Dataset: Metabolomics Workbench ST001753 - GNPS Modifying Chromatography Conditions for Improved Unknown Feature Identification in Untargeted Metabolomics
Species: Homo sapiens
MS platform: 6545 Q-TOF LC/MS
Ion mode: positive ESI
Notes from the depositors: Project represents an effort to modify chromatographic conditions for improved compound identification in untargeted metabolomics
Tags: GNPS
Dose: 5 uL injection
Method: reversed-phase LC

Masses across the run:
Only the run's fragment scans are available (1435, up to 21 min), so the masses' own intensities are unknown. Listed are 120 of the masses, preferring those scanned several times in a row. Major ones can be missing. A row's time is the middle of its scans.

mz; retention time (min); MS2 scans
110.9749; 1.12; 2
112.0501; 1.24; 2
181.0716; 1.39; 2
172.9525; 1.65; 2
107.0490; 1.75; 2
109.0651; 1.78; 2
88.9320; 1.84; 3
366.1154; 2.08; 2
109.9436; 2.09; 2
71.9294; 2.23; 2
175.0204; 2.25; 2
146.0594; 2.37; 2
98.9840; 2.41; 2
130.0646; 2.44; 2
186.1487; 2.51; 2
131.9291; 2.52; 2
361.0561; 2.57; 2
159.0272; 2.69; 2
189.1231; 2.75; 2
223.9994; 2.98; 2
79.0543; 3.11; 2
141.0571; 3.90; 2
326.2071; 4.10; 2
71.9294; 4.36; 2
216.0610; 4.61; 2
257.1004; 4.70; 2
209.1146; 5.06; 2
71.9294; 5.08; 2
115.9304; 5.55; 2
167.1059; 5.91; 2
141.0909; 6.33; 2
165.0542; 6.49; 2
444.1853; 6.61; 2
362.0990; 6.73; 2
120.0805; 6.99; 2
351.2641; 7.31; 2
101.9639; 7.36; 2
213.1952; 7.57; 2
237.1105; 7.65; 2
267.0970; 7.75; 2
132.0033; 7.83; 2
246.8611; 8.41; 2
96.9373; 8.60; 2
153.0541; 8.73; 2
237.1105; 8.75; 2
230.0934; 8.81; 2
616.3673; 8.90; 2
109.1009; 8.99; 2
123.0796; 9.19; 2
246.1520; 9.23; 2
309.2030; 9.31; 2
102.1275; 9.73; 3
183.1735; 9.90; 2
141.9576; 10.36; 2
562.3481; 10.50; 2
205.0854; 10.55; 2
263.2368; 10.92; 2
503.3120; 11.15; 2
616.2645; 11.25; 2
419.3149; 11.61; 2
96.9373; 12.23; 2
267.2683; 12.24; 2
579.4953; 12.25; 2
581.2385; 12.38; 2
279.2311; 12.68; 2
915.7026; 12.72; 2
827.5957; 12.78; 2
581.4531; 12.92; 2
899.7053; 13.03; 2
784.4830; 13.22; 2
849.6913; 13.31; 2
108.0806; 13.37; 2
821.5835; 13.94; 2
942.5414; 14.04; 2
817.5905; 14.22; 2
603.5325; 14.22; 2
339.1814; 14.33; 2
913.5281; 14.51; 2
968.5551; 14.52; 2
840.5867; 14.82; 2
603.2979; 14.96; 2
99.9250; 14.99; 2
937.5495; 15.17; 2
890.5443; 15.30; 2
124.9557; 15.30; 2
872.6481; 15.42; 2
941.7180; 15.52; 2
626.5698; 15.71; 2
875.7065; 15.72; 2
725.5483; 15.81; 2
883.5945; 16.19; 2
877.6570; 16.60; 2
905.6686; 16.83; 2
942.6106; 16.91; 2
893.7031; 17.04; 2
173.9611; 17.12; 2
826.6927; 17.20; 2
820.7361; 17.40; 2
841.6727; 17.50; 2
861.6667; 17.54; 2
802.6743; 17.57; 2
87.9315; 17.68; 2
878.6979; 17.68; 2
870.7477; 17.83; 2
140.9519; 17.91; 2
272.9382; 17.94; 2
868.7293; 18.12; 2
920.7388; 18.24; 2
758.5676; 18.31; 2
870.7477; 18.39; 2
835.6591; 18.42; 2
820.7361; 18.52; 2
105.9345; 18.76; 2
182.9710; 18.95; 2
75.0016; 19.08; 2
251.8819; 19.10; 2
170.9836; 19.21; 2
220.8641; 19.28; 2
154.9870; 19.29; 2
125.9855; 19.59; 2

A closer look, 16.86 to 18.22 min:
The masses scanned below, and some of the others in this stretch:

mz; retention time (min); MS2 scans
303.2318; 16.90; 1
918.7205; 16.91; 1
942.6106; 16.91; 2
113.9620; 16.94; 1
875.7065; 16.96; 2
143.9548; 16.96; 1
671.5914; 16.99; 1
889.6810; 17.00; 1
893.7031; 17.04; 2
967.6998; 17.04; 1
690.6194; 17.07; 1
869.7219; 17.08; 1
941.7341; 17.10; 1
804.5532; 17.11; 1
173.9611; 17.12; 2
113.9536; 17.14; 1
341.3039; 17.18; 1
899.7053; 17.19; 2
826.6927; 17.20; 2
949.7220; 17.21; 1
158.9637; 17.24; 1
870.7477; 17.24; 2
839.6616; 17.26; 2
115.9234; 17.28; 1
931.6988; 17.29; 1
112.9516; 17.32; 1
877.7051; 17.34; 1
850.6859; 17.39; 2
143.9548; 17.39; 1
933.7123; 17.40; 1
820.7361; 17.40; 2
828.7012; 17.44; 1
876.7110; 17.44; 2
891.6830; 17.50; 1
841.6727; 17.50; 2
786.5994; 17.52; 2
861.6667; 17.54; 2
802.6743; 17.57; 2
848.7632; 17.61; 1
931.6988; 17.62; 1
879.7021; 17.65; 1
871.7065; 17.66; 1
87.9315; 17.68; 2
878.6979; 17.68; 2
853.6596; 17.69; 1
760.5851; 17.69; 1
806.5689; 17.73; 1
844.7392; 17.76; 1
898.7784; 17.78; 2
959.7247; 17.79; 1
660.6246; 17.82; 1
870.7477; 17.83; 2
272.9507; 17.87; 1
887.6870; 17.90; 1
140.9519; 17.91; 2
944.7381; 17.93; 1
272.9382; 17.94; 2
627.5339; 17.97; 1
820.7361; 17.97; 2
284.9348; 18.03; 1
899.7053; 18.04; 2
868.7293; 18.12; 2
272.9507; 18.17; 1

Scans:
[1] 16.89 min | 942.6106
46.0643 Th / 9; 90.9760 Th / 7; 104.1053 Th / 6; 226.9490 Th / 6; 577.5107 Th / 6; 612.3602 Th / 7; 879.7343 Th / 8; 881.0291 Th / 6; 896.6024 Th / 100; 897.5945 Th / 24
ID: Neutral losses: CH2O2 to 896.6024. Fragments with one fitting formula: 46.0643 C2H8N+.

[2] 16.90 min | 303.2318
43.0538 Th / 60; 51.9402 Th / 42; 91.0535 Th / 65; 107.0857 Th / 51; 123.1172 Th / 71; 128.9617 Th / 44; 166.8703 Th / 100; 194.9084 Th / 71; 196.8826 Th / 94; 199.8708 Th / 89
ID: Tentative composition C20H31O2+. Some main peaks are unassigned, so the spectrum may be mixed.

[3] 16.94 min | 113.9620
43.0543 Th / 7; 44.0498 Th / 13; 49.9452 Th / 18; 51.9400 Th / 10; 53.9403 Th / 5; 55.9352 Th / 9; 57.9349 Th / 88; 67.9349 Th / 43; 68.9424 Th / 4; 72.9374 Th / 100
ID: Reads as inorganic or metal-containing ion.

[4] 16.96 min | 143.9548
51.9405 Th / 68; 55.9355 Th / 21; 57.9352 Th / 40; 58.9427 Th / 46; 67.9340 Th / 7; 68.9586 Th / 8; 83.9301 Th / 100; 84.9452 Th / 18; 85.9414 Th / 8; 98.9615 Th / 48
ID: Reads as inorganic or metal-containing ion.

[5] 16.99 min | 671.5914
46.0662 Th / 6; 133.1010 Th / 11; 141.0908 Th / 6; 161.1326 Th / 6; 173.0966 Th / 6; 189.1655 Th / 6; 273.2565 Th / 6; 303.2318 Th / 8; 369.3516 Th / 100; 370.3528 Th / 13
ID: Fragments with one fitting formula: 161.1326 C12H17+, 133.1010 C10H13+, 46.0662 C2H8N+.

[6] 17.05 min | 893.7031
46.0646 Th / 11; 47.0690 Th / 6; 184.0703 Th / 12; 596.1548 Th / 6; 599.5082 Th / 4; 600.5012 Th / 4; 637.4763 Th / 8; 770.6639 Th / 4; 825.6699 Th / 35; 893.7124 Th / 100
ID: Fragments with one fitting formula: 46.0646 C2H8N+.

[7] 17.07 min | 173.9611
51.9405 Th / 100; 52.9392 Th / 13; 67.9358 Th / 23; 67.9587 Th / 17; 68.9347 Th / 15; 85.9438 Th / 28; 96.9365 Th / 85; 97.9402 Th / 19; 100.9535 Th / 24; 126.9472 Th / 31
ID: Reads as inorganic or metal-containing ion.

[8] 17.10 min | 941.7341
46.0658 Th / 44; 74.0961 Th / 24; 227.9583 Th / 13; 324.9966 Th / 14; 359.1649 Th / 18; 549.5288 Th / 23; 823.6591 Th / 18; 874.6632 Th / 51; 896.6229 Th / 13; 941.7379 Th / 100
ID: Fragments with one fitting formula: 74.0961 C4H12N+, 46.0658 C2H8N+.

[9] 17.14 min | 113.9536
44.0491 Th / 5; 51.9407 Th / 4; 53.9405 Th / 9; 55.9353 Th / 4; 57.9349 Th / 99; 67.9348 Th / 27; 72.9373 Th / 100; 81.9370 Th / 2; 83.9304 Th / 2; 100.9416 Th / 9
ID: Reads as inorganic or metal-containing ion.

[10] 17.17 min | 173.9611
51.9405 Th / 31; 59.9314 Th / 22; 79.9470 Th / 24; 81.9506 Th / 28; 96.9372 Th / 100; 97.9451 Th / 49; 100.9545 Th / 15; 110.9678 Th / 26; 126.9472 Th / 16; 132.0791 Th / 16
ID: Reads as inorganic or metal-containing ion.

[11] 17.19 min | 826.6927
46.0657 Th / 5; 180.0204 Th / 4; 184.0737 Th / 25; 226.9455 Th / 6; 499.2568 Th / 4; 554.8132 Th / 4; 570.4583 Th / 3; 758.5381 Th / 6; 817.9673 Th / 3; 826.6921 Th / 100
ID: Fragments with one fitting formula: 46.0657 C2H8N+.

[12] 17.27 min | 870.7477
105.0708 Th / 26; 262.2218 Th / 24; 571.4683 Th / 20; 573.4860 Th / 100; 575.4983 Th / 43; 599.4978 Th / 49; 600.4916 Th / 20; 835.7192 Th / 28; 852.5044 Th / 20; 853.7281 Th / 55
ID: Fragments with one fitting formula: 105.0708 C8H9+.

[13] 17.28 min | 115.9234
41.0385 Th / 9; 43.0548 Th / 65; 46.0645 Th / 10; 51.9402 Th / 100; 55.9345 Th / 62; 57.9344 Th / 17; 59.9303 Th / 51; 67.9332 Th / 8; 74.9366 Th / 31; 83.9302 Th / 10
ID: Reads as inorganic or metal-containing ion.

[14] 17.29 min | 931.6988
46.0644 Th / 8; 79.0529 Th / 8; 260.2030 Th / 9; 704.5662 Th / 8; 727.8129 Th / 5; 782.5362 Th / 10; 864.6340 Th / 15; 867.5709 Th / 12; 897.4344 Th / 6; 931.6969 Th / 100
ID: Fragments with one fitting formula: 46.0644 C2H8N+.

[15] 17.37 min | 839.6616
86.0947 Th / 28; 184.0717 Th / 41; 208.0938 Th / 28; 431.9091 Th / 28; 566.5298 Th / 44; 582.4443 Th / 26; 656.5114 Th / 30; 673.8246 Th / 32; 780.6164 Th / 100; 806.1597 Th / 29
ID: Tentatively the lipid PC O-40:5 (C48H88NO7P, [M+NH4]+).
Fragment ions: 780.6164 = C45H85N2O6P+•; 582.4443 = C30H65NO7P+; 566.5298 = C39H68NO+; 184.0717 = C5H15NO4P+

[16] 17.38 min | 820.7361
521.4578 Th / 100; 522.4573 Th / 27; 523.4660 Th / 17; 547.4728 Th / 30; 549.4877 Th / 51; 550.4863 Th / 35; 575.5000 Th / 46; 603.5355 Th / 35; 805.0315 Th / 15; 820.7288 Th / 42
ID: Ion formula C51H98NO6+; adduct and structure open.
Fragment ions: 820.7288 = C51H98NO6+ (precursor); 603.5355 = C39H71O4+; 575.5000 = C37H67O4+; 550.4863 = C34H64NO4+; 549.4877 = C35H65O4+; 547.4728 = C35H63O4+; 521.4578 = C33H61O4+

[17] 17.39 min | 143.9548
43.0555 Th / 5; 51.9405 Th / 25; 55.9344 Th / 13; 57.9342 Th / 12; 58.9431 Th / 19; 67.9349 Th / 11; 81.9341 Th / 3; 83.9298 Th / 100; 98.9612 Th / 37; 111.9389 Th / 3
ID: Reads as inorganic or metal-containing ion.

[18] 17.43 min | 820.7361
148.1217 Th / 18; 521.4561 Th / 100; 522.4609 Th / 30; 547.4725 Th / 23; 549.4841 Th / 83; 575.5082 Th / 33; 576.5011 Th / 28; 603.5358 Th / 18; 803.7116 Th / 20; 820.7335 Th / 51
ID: Ion formula C51H98NO6+; adduct and structure open. Class: Glycerolipids.
Fragment ions: 820.7335 = C51H98NO6+ (precursor); 803.7116 = C51H95O6+ (loss of NH3); 603.5358 = C39H71O4+; 576.5011 = C36H66NO4+; 549.4841 = C35H65O4+; 547.4725 = C35H63O4+; 521.4561 = C33H61O4+

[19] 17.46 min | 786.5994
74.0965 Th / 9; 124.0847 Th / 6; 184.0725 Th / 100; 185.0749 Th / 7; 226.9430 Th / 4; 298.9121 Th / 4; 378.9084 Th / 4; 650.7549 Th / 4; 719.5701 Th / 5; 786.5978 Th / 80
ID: Lipid: PC 36:2 (C44H84NO8P, [M+H]+).
Fragment ions: 786.5978 = C44H85NO8P+ (precursor); 184.0725 = C5H15NO4P+; 74.0965 = C4H12N+

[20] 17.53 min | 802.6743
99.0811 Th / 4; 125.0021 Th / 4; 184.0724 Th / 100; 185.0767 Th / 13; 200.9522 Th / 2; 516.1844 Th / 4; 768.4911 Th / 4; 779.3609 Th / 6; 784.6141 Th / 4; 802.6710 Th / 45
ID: Likely formula C46H92NO7P ([M+H]+, ion C46H93NO7P+). Class: Glycerophospholipids.
Fragment ions: 802.6710 = C46H93NO7P+ (precursor); 184.0724 = C5H15NO4P+

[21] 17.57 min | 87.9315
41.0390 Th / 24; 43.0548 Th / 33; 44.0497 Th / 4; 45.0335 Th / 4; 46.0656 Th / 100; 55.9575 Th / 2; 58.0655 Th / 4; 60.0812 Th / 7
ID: Unknown.

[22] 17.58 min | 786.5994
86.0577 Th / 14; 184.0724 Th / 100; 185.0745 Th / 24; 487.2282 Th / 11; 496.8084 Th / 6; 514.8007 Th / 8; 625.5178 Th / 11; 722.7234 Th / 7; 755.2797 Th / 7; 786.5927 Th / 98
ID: Level 3: PC 36:2 | C44H84NO8P | [M+H]+.
Fragment ions: 786.5927 = C44H85NO8P+ (precursor); 184.0724 = C5H15NO4P+

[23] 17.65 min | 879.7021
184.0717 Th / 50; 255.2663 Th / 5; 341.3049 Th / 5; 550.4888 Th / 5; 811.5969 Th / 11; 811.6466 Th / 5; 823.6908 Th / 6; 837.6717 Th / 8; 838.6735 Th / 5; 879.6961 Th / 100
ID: Tentatively the lipid PC O-44:5 (C52H96NO7P, [M+H]+). The selected precursor is its M+1 isotope peak.

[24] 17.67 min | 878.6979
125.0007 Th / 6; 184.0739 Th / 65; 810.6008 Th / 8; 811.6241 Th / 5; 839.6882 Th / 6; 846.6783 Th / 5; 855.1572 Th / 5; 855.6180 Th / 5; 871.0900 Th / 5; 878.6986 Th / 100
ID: Lipid: PC O-44:5 (C52H96NO7P, [M+H]+).
Fragment ions: 878.6986 = C52H97NO7P+ (precursor); 846.6783 = C51H93NO6P+ (loss of CH4O); 839.6882 = C50H96O7P+ (loss of C2HN); 184.0739 = C5H15NO4P+; 125.0007 = C2H6O4P+

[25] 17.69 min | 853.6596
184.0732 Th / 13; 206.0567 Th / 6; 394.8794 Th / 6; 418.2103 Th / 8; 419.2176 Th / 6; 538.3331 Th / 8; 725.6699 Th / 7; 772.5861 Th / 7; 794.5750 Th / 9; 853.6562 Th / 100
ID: Not annotated.

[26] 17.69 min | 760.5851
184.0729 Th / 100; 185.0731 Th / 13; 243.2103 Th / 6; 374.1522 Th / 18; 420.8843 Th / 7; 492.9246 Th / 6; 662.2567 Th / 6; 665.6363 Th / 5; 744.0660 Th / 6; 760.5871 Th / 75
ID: PC 34:1, C42H82NO8P, [M+H]+; phosphatidylcholine by its class-specific fragments.
Fragment ions: 760.5871 = C42H83NO8P+ (precursor); 243.2103 = C18H27+; 184.0729 = C5H15NO4P+

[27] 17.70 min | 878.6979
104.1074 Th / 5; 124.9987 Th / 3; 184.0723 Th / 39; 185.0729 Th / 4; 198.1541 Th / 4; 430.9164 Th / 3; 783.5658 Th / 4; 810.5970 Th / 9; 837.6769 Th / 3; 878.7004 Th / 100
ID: Lipid: PC O-44:5 (C52H96NO7P, [M+H]+).
Fragment ions: 878.7004 = C52H97NO7P+ (precursor); 837.6769 = C50H94O7P+ (loss of C2H3N); 184.0723 = C5H15NO4P+; 124.9987 = C2H6O4P+; 104.1074 = C5H14NO+

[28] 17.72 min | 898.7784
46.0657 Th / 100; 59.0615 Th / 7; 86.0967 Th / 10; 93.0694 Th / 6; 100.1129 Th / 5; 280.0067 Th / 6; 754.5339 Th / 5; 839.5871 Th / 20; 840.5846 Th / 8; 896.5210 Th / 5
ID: Fragments with one fitting formula: 100.1129 C6H14N+, 93.0694 C7H9+, 86.0967 C5H12N+, 59.0615 C2H7N2+, 46.0657 C2H8N+.

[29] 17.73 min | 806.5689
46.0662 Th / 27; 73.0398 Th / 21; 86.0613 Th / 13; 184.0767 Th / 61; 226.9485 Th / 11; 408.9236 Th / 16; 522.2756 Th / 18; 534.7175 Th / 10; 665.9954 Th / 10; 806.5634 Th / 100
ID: Probably PC 38:6, C46H80NO8P, as [M+H]+.

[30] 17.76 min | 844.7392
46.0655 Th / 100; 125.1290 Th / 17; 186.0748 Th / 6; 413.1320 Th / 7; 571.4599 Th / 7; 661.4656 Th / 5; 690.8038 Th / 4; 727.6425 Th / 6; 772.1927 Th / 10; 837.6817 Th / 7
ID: Tentative composition C53H98NO6+.
Fragment ions: 727.6425 = C51H83O2+; 186.0748 = C8H12NO4+

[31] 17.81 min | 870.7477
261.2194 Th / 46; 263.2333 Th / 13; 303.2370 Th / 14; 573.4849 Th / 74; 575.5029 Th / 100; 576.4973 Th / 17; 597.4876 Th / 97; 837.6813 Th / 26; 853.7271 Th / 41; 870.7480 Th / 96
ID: Level 3: C55H96O6 | [M+NH4]+ | TG 52:5 or isomer.
Fragment ions: 870.7480 = C55H100NO6+ (precursor); 853.7271 = C55H97O6+ (loss of NH3); 597.4876 = C39H65O4+; 575.5029 = C37H67O4+; 573.4849 = C37H65O4+; 261.2194 = C18H29O+

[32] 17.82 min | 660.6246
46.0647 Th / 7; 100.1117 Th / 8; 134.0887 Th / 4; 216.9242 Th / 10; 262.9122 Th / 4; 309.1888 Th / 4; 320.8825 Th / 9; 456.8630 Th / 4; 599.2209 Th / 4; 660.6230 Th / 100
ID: Fragments with one fitting formula: 100.1117 C6H14N+, 46.0647 C2H8N+.

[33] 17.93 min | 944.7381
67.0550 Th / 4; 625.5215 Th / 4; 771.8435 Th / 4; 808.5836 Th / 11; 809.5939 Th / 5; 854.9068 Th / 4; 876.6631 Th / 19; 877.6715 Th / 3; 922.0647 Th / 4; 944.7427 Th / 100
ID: Fragments with one fitting formula: 67.0550 C5H7+.

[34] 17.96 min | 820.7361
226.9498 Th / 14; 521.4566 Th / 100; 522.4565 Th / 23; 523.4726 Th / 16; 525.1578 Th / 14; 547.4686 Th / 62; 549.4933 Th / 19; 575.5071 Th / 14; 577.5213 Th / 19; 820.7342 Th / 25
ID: triacylglycerol; TG 48:2; C51H94O6; [M+NH4]+.
Fragment ions: 820.7342 = C51H98NO6+ (precursor); 577.5213 = C37H69O4+; 547.4686 = C35H63O4+; 523.4726 = C33H63O4+; 521.4566 = C33H61O4+

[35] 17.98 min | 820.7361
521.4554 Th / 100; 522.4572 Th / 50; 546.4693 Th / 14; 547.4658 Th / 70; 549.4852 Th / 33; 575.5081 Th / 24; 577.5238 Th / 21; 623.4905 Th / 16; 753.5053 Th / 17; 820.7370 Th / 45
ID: Ion formula C51H98NO6+; adduct and structure open.

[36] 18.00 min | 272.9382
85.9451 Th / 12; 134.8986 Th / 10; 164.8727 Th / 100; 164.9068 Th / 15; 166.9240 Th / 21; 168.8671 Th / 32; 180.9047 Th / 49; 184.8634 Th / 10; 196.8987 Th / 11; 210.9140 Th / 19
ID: Reads as inorganic or metal-containing ion.

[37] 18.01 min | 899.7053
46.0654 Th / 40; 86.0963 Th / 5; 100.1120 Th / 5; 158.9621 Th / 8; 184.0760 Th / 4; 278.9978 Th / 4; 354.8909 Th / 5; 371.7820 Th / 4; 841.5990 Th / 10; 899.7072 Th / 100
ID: Fragments with one fitting formula: 100.1120 C6H14N+, 86.0963 C5H12N+, 46.0654 C2H8N+.

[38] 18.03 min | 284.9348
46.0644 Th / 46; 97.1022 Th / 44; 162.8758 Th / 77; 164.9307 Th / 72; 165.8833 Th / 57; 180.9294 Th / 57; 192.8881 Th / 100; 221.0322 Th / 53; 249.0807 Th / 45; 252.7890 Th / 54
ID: Fragments with one fitting formula: 46.0644 C2H8N+.

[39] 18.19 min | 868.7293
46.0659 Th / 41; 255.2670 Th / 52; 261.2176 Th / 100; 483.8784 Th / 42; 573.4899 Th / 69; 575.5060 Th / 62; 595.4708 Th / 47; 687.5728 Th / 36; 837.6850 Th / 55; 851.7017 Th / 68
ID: Neutral losses: NH3 to 851.7017, CH5N to 837.6850. Fragments with one fitting formula: 46.0659 C2H8N+.

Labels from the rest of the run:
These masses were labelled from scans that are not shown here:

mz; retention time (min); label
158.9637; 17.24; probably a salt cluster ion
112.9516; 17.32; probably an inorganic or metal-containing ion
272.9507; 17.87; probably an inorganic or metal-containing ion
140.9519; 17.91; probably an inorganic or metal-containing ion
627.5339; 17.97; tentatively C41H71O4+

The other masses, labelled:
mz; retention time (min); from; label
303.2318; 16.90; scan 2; tentatively C20H31O2+ (the spectrum may be mixed)
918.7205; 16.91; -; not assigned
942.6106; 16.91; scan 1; not assigned
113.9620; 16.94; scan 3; probably an inorganic or metal-containing ion
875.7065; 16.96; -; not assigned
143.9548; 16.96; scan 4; probably an inorganic or metal-containing ion
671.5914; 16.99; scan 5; not assigned
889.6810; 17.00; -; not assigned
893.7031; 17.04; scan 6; not assigned
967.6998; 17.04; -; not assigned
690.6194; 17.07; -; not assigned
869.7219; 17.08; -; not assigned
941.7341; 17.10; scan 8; not assigned
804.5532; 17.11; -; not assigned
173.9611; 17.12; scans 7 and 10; probably an inorganic or metal-containing ion
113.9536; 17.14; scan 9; probably an inorganic or metal-containing ion
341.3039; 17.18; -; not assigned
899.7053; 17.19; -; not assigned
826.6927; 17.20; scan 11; not assigned
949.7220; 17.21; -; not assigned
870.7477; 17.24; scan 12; not assigned
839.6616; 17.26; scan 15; tentatively PC O-40:5, C48H88NO7P [M+NH4]+
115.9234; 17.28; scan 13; probably an inorganic or metal-containing ion
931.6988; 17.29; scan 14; not assigned
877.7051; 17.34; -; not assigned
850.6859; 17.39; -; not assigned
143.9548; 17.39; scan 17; probably an inorganic or metal-containing ion
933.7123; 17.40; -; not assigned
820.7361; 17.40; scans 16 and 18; C51H98NO6+
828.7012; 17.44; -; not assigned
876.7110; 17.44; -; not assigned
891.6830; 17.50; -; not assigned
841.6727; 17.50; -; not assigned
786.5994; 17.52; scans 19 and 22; PC 36:2, C44H84NO8P [M+H]+
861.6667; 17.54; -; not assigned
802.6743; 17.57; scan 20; probably C46H92NO7P [M+H]+
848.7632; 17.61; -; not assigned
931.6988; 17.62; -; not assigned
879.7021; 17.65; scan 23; perhaps an isotope peak of C52H97NO7P+
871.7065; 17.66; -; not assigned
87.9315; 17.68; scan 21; not assigned
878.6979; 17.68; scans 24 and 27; PC O-44:5, C52H96NO7P [M+H]+
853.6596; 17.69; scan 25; not assigned
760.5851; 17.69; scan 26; PC 34:1, C42H82NO8P [M+H]+
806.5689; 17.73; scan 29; likely PC 38:6, C46H80NO8P [M+H]+
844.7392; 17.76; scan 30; tentatively C53H98NO6+
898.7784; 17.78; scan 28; not assigned
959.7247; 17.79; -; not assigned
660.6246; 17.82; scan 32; not assigned
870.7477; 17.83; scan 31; tentatively TG 52:5 or an isomer, C55H96O6 [M+NH4]+
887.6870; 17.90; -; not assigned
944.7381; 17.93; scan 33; not assigned
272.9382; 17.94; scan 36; probably an inorganic or metal-containing ion
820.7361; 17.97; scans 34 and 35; TG 48:2, C51H94O6 [M+NH4]+
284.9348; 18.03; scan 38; not assigned
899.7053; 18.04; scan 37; not assigned
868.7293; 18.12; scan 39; not assigned
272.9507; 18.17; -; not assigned